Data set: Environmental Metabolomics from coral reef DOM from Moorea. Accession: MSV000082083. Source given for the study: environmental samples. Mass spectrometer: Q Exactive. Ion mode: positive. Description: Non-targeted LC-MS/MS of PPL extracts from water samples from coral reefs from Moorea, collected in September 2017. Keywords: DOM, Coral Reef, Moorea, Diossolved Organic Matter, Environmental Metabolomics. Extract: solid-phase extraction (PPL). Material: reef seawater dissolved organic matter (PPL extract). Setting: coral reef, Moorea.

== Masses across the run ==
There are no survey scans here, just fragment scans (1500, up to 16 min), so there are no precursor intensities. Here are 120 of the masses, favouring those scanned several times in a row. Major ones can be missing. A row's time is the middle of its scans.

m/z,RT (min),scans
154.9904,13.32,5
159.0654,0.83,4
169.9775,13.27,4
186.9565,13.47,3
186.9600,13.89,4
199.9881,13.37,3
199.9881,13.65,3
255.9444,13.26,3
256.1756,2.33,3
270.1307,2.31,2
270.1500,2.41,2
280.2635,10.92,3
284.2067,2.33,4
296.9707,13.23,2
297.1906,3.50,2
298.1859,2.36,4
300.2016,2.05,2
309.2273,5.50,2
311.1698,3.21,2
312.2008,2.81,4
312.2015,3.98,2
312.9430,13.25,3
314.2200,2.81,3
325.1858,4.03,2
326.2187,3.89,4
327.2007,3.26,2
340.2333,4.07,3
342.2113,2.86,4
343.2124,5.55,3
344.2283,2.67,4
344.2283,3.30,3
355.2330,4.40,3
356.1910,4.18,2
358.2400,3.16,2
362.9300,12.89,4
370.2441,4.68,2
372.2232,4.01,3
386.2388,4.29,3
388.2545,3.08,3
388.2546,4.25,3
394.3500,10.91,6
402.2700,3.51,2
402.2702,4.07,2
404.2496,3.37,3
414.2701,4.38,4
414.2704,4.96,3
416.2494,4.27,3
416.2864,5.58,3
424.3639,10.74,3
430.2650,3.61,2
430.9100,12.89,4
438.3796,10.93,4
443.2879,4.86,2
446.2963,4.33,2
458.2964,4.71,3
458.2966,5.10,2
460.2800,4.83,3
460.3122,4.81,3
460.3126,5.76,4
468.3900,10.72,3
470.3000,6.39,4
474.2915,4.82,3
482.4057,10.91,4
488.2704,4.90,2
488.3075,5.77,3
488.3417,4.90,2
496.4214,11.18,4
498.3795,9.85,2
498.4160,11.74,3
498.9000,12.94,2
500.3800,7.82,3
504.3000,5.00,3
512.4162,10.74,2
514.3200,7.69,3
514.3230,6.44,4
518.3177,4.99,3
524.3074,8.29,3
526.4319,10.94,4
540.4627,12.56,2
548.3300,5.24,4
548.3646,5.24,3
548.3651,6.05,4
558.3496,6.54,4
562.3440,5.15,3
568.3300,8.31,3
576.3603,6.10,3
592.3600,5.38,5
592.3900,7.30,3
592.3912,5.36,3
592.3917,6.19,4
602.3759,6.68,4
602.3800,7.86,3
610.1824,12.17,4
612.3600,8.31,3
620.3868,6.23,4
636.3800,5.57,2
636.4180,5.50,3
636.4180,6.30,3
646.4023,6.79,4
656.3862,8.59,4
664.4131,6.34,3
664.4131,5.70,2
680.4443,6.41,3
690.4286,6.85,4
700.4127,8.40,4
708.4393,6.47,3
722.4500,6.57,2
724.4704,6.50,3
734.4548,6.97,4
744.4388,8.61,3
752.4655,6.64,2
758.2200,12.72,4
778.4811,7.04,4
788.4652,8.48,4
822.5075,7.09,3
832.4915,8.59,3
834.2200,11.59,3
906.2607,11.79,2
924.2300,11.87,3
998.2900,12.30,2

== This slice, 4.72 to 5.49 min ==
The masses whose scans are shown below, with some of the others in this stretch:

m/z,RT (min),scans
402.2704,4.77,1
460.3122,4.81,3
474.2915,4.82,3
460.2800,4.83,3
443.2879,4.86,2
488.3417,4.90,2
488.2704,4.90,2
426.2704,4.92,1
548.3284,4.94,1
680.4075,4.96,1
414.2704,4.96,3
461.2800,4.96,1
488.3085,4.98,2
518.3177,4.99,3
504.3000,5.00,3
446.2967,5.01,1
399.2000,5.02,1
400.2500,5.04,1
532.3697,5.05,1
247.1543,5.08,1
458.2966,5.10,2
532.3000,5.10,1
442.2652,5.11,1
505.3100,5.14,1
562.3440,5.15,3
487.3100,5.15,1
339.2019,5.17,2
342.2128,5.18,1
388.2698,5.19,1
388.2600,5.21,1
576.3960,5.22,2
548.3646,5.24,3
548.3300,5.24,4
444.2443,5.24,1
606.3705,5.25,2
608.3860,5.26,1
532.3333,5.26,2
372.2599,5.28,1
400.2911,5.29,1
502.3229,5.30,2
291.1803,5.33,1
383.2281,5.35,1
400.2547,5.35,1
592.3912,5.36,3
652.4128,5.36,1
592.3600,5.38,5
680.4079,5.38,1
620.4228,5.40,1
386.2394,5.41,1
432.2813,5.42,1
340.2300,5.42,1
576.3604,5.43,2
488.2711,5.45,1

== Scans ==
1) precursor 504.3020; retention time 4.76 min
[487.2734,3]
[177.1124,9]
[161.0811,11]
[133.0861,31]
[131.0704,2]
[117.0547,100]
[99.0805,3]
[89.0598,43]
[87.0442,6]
Likely COC(=O)COCCOCCOCCOCCOCCOCCOCCOCCOCCO (C21H42O12, [M+NH4]+). Confidence 0.78.
Candidates for C21H42O12 [M+NH4]+, with the chance of each: COC(=O)COCCOCCOCCOCCOCCOCCOCCOCCOCCO 0.78; something else 0.22
Peak assignments: 87.0442: C4H7O2+; 89.0598: C4H9O2+ (*CCOCCO); 117.0547: C5H9O3+; 161.0811: C7H13O4+

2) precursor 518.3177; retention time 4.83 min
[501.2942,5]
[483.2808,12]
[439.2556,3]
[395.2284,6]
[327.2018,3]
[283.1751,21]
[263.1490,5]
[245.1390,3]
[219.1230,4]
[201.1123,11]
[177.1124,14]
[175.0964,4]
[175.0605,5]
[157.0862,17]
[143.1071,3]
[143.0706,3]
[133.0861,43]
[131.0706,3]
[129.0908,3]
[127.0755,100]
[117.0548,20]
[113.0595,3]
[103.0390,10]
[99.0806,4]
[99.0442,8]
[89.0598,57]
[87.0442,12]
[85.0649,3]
C22H48NO12+; most likely C22H44O12 as [M+NH4]+. No structure assigned. Confidence 0.94.
Peak assignments: 87.0442: C4H7O2+; 89.0598: C4H9O2+; 99.0442: C5H7O2+; 103.0390: C4H7O3+; 117.0548: C5H9O3+; 127.0755: C7H11O2+; 157.0862: C8H13O3+; 175.0605: C7H11O5+; 201.1123: C10H17O4+; 263.1490: C12H23O6+; 283.1751: C12H27O7+; 483.2808: C22H43O11+ (H2O + NH3 lost)

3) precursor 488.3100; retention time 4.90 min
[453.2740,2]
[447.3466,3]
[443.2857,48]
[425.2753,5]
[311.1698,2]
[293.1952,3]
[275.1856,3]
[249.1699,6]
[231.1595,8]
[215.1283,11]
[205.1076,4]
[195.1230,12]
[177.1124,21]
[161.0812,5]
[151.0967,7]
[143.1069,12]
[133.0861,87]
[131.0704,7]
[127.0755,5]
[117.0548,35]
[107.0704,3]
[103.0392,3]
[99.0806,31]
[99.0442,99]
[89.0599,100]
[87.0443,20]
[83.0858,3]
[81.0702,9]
Small ions: 161.0812 C7H13O4+, 151.0967 C6H15O4+, 143.1069 C8H15O2+, 131.0704 C6H11O3+, 127.0755 C7H11O2+, 117.0548 C5H9O3+, 99.0806 C6H11O+, 99.0442 C5H7O2+, 89.0599 C4H9O2+, 87.0443 C4H7O2+, 81.0702 C6H9+.

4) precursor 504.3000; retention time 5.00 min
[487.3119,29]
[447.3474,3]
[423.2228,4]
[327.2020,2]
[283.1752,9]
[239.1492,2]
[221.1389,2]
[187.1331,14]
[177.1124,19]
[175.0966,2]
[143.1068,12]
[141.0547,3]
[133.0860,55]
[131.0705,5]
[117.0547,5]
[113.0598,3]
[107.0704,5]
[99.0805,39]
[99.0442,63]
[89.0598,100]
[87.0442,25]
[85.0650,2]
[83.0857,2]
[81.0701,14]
Ion formula probably C21H46NO12+. The call may need more than this one scan. Confidence 0.50.
Peak assignments: 81.0701: C6H9+; 87.0442: C4H7O2+; 89.0598: C4H9O2+; 99.0442: C5H7O2+; 99.0805: C6H11O+; 107.0704: C4H11O3+; 117.0547: C5H9O3+; 131.0705: C6H11O3+; 143.1068: C8H15O2+; 187.1331: C10H19O3+; 283.1752: C12H27O7+

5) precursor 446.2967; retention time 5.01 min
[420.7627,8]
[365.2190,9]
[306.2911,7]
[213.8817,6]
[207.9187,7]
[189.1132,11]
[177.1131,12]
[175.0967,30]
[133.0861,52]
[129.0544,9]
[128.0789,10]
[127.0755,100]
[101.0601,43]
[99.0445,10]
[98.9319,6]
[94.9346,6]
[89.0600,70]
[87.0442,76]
Small ions: 129.0544 C6H9O3+, 127.0755 C7H11O2+, 101.0601 C5H9O2+, 99.0445 C5H7O2+, 89.0600 C4H9O2+, 87.0442 C4H7O2+.

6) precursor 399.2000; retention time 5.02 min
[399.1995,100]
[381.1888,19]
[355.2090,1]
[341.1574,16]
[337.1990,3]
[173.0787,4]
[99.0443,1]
C18H32NaO8+; most likely C18H32O8 as [M+Na]+. No structure assigned. Confidence 0.75.
Peak assignments: 99.0443: C5H7O2+; 173.0787: C6H14NaO4+; 337.1990: C17H30NaO5+ (CH2O3 lost); 341.1574: C15H26NaO7+ (C3H6O lost); 355.2090: C17H32NaO6+ (CO2 lost); 381.1888: C18H30NaO7+ (H2O lost); 399.1995: precursor

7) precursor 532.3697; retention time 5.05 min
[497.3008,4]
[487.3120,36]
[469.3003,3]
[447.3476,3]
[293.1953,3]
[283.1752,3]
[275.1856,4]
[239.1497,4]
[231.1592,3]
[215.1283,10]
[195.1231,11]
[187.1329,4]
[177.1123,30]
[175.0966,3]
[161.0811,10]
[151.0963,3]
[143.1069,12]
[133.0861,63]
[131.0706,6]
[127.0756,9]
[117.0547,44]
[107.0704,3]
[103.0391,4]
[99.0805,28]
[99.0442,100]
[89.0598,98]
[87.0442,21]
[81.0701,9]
C24H54NO11+; most likely C24H50O11 as [M+NH4]+. No structure assigned. Confidence 0.94.
Candidates for C24H50O11 [M+NH4]+, with the chance of each: CCCCOCCOCCOCCOCCOCCOCCOCCOCCOCCOCCO 0.10; CC(C)CC(O)COCCOCCOCCOCCOCCOCCOCCOCCOCCO 0.04; something else 0.86
Peak assignments: 81.0701: C6H9+; 87.0442: C4H7O2+; 89.0598: C4H9O2+; 99.0442: C5H7O2+; 99.0805: C6H11O+; 117.0547: C5H9O3+; 127.0756: C7H11O2+; 131.0706: C6H11O3+; 143.1069: C8H15O2+; 161.0811: C7H13O4+; 195.1231: C8H19O5+; 215.1283: C11H19O4+; 239.1497: C10H23O6+; 275.1856: C14H27O5+; 487.3120: C22H47O11+ (C2H7N lost)

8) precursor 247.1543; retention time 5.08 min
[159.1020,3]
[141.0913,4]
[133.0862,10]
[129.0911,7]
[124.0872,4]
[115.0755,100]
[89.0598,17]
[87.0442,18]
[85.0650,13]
C12H23O5+; most likely C12H22O5 as [M+H]+. No structure assigned. Confidence 0.78.
Peak assignments: 85.0650: C5H9O+ (C7H14O4 lost); 87.0442: C4H7O2+ (C8H16O3 lost); 89.0598: C4H9O2+ (C8H14O3 lost); 115.0755: C6H11O2+ (C6H12O3 lost); 129.0911: C7H13O2+ (C5H10O3 lost)

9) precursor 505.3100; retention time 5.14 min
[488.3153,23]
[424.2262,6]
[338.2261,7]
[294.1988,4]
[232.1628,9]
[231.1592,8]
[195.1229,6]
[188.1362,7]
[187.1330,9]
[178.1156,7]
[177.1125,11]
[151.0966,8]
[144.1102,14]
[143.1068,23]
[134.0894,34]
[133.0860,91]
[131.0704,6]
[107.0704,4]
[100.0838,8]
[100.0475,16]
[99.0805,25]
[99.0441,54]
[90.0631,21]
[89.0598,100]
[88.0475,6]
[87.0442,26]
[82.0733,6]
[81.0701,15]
Small ions: 151.0966 C6H15O4+, 143.1068 C8H15O2+, 131.0704 C6H11O3+, 99.0805 C6H11O+, 99.0441 C5H7O2+, 89.0598 C4H9O2+, 87.0442 C4H7O2+, 81.0701 C6H9+.

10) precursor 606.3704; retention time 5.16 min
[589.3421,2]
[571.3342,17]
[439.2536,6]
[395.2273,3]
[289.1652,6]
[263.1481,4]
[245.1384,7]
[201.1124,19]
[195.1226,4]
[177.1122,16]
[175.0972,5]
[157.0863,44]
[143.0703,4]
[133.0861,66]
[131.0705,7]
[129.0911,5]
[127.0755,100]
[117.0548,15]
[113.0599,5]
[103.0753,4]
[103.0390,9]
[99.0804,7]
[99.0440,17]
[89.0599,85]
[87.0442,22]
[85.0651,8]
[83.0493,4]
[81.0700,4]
C26H56NO14+; most likely C26H52O14 as [M+NH4]+. No structure assigned. Confidence 0.90.
Peak assignments: 83.0493: C5H7O+; 85.0651: C5H9O+; 87.0442: C4H7O2+; 89.0599: C4H9O2+; 99.0440: C5H7O2+; 99.0804: C6H11O+; 103.0390: C4H7O3+; 113.0599: C6H9O2+; 117.0548: C5H9O3+; 127.0755: C7H11O2+; 129.0911: C7H13O2+; 131.0705: C6H11O3+; 143.0703: C7H11O3+; 157.0863: C8H13O3+; 175.0972: C8H15O4+; 195.1226: C8H19O5+; 201.1124: C10H17O4+; 245.1384: C12H21O5+; 289.1652: C14H25O6+; 571.3342: C26H51O13+ (H2O + NH3 lost)

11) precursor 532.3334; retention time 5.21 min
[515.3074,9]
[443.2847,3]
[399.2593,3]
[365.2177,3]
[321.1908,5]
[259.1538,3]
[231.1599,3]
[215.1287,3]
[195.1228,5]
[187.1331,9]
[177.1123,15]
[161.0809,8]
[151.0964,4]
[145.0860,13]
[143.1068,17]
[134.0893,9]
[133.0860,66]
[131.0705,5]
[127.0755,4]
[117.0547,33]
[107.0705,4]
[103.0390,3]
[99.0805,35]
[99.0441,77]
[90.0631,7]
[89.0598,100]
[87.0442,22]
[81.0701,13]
C23H50NO12+; most likely C23H46O12 as [M+NH4]+. No structure assigned. Confidence 0.98.
Peak assignments: 81.0701: C6H9+; 87.0442: C4H7O2+; 89.0598: C4H9O2+; 99.0441: C5H7O2+; 99.0805: C6H11O+; 117.0547: C5H9O3+; 127.0755: C7H11O2+; 131.0705: C6H11O3+; 143.1068: C8H15O2+; 145.0860: C7H13O3+; 161.0809: C7H13O4+; 187.1331: C10H19O3+; 195.1228: C8H19O5+; 515.3074: C23H47O12+ (NH3 lost)

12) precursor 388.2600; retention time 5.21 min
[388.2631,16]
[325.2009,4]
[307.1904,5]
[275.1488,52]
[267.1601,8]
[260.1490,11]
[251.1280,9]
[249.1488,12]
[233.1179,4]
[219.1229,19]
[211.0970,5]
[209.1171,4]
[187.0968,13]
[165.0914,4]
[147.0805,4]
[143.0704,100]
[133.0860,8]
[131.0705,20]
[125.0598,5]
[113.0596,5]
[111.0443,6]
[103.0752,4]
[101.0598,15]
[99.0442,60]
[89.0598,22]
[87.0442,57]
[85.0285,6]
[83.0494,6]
Formula candidates: C22H34N3O3+ 0.30. Small ions: 143.0704 C7H11O3+, 131.0705 C6H11O3+, 111.0443 C6H7O2+, 101.0598 C5H9O2+, 99.0442 C5H7O2+, 89.0598 C4H9O2+, 87.0442 C4H7O2+, 85.0285 C4H5O2+, 83.0494 C5H7O+.

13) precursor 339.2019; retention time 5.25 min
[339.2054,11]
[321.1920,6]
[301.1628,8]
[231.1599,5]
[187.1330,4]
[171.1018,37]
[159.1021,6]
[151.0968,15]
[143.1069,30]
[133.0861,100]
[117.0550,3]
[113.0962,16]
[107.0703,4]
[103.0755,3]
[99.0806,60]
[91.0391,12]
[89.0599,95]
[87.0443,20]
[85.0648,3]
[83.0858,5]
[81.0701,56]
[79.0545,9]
C15H31O8+; most likely C15H30O8 as [M+H]+. No structure assigned. Confidence 0.83.
Peak assignments: 79.0545: C6H7+; 81.0701: C6H9+; 83.0858: C6H11+; 87.0443: C4H7O2+; 89.0599: C4H9O2+; 91.0391: C3H7O3+; 99.0806: C6H11O+; 113.0962: C7H13O+; 143.1069: C8H15O2+ (C7H16O6 lost); 151.0968: C6H15O4+ (C9H16O4 lost); 159.1021: C8H15O3+ (C7H16O5 lost); 171.1018: C9H15O3+; 187.1330: C10H19O3+ (C5H12O5 lost); 231.1599: C12H23O4+ (C3H8O4 lost); 321.1920: C15H29O7+ (H2O lost); 339.2054: precursor

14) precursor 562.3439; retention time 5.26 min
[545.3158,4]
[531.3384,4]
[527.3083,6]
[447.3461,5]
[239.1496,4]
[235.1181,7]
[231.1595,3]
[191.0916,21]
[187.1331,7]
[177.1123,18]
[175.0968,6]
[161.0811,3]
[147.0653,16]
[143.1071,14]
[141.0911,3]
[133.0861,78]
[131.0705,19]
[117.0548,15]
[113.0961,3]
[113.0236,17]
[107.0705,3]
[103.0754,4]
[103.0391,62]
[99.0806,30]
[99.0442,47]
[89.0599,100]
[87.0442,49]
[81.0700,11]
C24H52NO13+; most likely C24H48O13 as [M+NH4]+. No structure assigned. Confidence 0.98.
Peak assignments: 81.0700: C6H9+; 87.0442: C4H7O2+; 89.0599: C4H9O2+; 99.0442: C5H7O2+; 99.0806: C6H11O+; 103.0391: C4H7O3+; 113.0236: C5H5O3+; 117.0548: C5H9O3+; 131.0705: C6H11O3+; 143.1071: C8H15O2+; 147.0653: C6H11O4+; 175.0968: C8H15O4+; 187.1331: C10H19O3+; 191.0916: C8H15O5+; 235.1181: C10H19O6+; 239.1496: C10H23O6+; 527.3083: C24H47O12+ (H2O + NH3 lost); 545.3158: C24H49O13+ (NH3 lost)

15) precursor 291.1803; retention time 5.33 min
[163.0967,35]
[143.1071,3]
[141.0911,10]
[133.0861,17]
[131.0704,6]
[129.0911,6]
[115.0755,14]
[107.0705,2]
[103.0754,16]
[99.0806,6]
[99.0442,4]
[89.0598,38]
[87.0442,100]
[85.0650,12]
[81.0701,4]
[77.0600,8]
C14H27O6+; most likely C14H26O6 as [M+H]+. No structure assigned. Confidence 0.71.
Candidates for C14H26O6 [M+H]+, with the chance of each: C=CCOCCOCCOCCOCCOCC1CO1 0.32; 18-methylidene-1,4,7,10,13,16-hexaoxacyclononadecane, C=C1COCCOCCOCCOCCOCCOC1 0.03; something else 0.65
Peak assignments: 77.0600: C3H9O2+; 85.0650: C5H9O+; 87.0442: C4H7O2+; 89.0598: C4H9O2+; 99.0806: C6H11O+ (C8H16O5 lost); 103.0754: C5H11O2+ (C9H16O4 lost); 115.0755: C6H11O2+ (C8H16O4 lost); 129.0911: C7H13O2+ (C7H14O4 lost); 131.0704: C6H11O3+ (C8H16O3 lost); 141.0911: C8H13O2+ (C6H14O4 lost); 163.0967: C7H15O4+ (C7H12O2 lost)

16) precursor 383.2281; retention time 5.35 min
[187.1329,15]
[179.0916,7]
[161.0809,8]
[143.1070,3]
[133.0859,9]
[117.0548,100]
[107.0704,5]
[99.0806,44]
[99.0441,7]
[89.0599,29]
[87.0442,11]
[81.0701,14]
Ion formula probably C17H35O9+. Confidence 0.84.
Peak assignments: 81.0701: C6H9+; 87.0442: C4H7O2+; 89.0599: C4H9O2+; 99.0441: C5H7O2+; 99.0806: C6H11O+; 107.0704: C4H11O3+; 117.0548: C5H9O3+; 161.0809: C7H13O4+; 179.0916: C7H15O5+; 187.1329: C10H19O3+ (C7H16O6 lost)

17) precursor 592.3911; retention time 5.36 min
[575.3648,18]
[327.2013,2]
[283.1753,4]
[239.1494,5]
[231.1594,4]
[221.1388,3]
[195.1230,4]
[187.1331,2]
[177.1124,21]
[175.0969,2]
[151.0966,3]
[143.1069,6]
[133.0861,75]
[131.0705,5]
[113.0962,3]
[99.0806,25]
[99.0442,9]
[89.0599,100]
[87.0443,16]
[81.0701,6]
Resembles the [M+NH4]+ spectrum of dodecaethylene glycol (OCCOCCOCCOCCOCCOCCOCCOCCOCCOCCOCCOCCO, m/z 564.3590); the precursor differs by +C2H4. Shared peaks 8, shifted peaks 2. Ion C26H58NO13+, neutral C26H54O13. Treat the relationship as a lead only.
Peak assignments: 87.0443: C4H7O2+; 89.0599: C4H9O2+; 131.0705: C6H11O3+; 175.0969: C8H15O4+; 221.1388: C10H21O5+; 575.3648: C26H55O13+ (NH3 lost)

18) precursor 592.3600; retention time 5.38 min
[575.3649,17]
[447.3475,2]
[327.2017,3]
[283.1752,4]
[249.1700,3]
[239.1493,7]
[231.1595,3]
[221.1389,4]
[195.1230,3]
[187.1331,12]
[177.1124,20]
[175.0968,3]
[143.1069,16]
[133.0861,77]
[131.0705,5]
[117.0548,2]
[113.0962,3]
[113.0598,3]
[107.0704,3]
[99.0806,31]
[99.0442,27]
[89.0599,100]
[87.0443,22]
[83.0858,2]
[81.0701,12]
Ion formula probably C31H50N3O8+. Confidence 0.53.
Peak assignments: 81.0701: C6H9+; 87.0443: C4H7O2+; 99.0442: C5H7O2+; 99.0806: C6H11O+; 131.0705: C6H11O3+; 143.1069: C8H15O2+; 187.1331: C10H19O3+; 239.1493: C10H23O6+; 283.1752: C12H27O7+

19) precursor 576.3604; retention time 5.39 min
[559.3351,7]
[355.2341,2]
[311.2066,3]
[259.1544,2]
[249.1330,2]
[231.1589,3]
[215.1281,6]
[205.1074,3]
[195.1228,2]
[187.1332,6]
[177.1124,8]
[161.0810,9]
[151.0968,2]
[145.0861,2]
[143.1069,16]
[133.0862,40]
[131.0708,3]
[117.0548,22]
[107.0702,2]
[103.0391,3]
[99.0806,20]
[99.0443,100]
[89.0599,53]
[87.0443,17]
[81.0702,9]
C25H54NO13+; most likely C25H50O13 as [M+NH4]+. No structure assigned. Confidence 0.99.
Peak assignments: 81.0702: C6H9+; 87.0443: C4H7O2+; 89.0599: C4H9O2+; 99.0443: C5H7O2+; 99.0806: C6H11O+; 117.0548: C5H9O3+; 143.1069: C8H15O2+; 161.0810: C7H13O4+; 187.1332: C10H19O3+; 215.1281: C11H19O4+

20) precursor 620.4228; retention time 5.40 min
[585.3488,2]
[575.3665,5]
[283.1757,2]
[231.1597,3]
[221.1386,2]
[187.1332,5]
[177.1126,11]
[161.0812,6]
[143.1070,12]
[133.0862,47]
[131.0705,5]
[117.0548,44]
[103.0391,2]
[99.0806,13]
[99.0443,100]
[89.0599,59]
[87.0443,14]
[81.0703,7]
C28H62NO13+; most likely C28H58O13 as [M+NH4]+. No structure assigned. Confidence 0.91. Class: Organooxygen compounds.
Candidates for C28H58O13 [M+NH4]+, with the chance of each: CCCCOCCOCCOCCOCCOCCOCCOCCOCCOCCOCCOCCOCCO 0.10; OCCOCCOCCOCCOCCOCCCCOCCCCOCCOCCOCCOCCOCCO 0.04; something else 0.86
Peak assignments: 81.0703: C6H9+; 87.0443: C4H7O2+; 89.0599: C4H9O2+; 99.0443: C5H7O2+; 99.0806: C6H11O+; 117.0548: C5H9O3+; 131.0705: C6H11O3+; 143.1070: C8H15O2+; 161.0812: C7H13O4+; 187.1332: C10H19O3+

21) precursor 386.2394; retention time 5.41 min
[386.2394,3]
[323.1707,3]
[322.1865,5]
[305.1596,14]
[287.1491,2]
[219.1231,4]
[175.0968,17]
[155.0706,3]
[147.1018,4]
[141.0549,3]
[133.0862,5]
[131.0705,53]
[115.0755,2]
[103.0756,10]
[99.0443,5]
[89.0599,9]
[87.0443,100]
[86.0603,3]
Formula candidates: C16H36NO9+ 0.38. Small ions: 131.0705 C6H11O3+, 103.0756 C5H11O2+, 99.0443 C5H7O2+, 89.0599 C4H9O2+, 87.0443 C4H7O2+.

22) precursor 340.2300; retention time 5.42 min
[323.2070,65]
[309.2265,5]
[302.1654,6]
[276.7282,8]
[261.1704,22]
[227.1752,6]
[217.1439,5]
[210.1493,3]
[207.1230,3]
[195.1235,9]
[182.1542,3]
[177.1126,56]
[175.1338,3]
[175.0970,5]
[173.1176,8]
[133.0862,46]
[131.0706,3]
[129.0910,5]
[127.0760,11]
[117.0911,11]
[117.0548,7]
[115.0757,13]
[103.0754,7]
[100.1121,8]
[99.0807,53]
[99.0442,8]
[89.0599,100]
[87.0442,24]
Small ions: 129.0910 C7H13O2+, 127.0760 C7H11O2+, 117.0911 C6H13O2+, 117.0548 C5H9O3+, 115.0757 C6H11O2+, 103.0754 C5H11O2+, 100.1121 C6H14N+, 99.0807 C6H11O+, 99.0442 C5H7O2+, 89.0599 C4H9O2+, 87.0442 C4H7O2+.

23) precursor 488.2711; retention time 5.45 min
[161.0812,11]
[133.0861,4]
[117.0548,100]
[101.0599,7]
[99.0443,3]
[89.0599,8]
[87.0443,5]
C20H42NO12+; most likely C20H38O12 as [M+NH4]+. No structure assigned. Confidence 0.96. Class: Carboxylic acids and derivatives.
Peak assignments: 87.0443: C4H7O2+; 89.0599: C4H9O2+; 101.0599: C5H9O2+; 117.0548: C5H9O3+; 161.0812: C7H13O4+

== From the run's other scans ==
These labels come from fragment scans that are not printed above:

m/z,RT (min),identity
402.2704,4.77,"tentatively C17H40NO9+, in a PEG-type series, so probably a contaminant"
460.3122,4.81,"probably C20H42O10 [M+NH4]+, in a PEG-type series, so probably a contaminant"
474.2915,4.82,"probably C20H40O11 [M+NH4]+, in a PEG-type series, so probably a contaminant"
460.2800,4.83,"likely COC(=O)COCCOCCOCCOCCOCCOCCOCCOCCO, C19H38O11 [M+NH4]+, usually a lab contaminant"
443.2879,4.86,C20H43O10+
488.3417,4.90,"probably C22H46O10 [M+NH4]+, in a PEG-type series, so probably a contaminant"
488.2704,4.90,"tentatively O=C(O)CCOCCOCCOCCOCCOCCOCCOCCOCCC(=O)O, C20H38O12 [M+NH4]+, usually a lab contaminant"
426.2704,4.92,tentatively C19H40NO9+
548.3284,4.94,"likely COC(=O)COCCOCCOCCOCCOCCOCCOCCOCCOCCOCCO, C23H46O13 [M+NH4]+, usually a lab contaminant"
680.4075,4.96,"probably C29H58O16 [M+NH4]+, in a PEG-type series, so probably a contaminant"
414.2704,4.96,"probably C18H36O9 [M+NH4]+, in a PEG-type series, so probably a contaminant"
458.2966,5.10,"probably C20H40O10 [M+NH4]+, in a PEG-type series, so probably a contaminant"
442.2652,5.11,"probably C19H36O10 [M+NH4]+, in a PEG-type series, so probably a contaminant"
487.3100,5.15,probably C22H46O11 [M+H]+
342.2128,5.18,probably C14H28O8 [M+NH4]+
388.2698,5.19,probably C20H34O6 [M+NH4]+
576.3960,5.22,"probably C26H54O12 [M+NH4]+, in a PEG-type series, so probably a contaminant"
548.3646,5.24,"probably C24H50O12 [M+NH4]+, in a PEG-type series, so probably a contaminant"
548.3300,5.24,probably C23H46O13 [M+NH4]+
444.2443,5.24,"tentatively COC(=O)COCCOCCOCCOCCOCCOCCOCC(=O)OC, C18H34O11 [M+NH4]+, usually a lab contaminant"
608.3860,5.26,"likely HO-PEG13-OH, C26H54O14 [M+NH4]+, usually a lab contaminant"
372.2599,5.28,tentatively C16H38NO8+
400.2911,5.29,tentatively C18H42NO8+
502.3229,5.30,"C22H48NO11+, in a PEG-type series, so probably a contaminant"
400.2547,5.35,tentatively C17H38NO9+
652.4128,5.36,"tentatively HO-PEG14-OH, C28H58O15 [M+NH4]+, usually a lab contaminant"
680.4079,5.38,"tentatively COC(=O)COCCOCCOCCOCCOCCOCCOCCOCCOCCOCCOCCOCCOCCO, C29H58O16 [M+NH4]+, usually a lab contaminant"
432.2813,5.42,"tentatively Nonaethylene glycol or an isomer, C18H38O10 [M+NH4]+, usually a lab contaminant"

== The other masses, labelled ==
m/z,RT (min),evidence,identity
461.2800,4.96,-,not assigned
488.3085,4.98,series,"probably an ethoxylated polymer, one of a series with steps of C2H4O"
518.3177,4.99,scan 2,"probably C22H44O12 [M+NH4]+, in a PEG-type series, so probably a contaminant"
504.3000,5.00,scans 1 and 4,"likely COC(=O)COCCOCCOCCOCCOCCOCCOCCOCCOCCO, C21H42O12 [M+NH4]+, usually a lab contaminant"
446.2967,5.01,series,"probably an ethoxylated polymer, one of a series with steps of C2H4O"
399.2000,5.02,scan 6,probably C18H32O8 [M+Na]+
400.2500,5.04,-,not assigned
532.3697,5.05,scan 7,"probably C24H50O11 [M+NH4]+, in a PEG-type series, so probably a contaminant"
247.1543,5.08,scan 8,probably C12H22O5 [M+H]+
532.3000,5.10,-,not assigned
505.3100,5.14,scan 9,not assigned
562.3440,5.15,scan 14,"probably C24H48O13 [M+NH4]+, in a PEG-type series, so probably a contaminant"
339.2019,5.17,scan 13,probably C15H30O8 [M+H]+
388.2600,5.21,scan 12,not assigned
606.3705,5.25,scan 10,probably C26H52O14 [M+NH4]+
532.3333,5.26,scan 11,"probably C23H46O12 [M+NH4]+, in a PEG-type series, so probably a contaminant"
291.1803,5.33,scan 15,probably C14H26O6 [M+H]+
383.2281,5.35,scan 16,tentatively C17H35O9+
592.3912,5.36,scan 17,"probably C26H54O13 [M+NH4]+, in a PEG-type series, so probably a contaminant"
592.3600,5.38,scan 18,tentatively C31H50N3O8+
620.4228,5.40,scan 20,"probably C28H58O13 [M+NH4]+, in a PEG-type series, so probably a contaminant"
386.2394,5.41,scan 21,not assigned
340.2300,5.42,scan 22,not assigned
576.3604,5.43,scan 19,"probably C25H50O13 [M+NH4]+, in a PEG-type series, so probably a contaminant"
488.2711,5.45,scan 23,probably C20H38O12 [M+NH4]+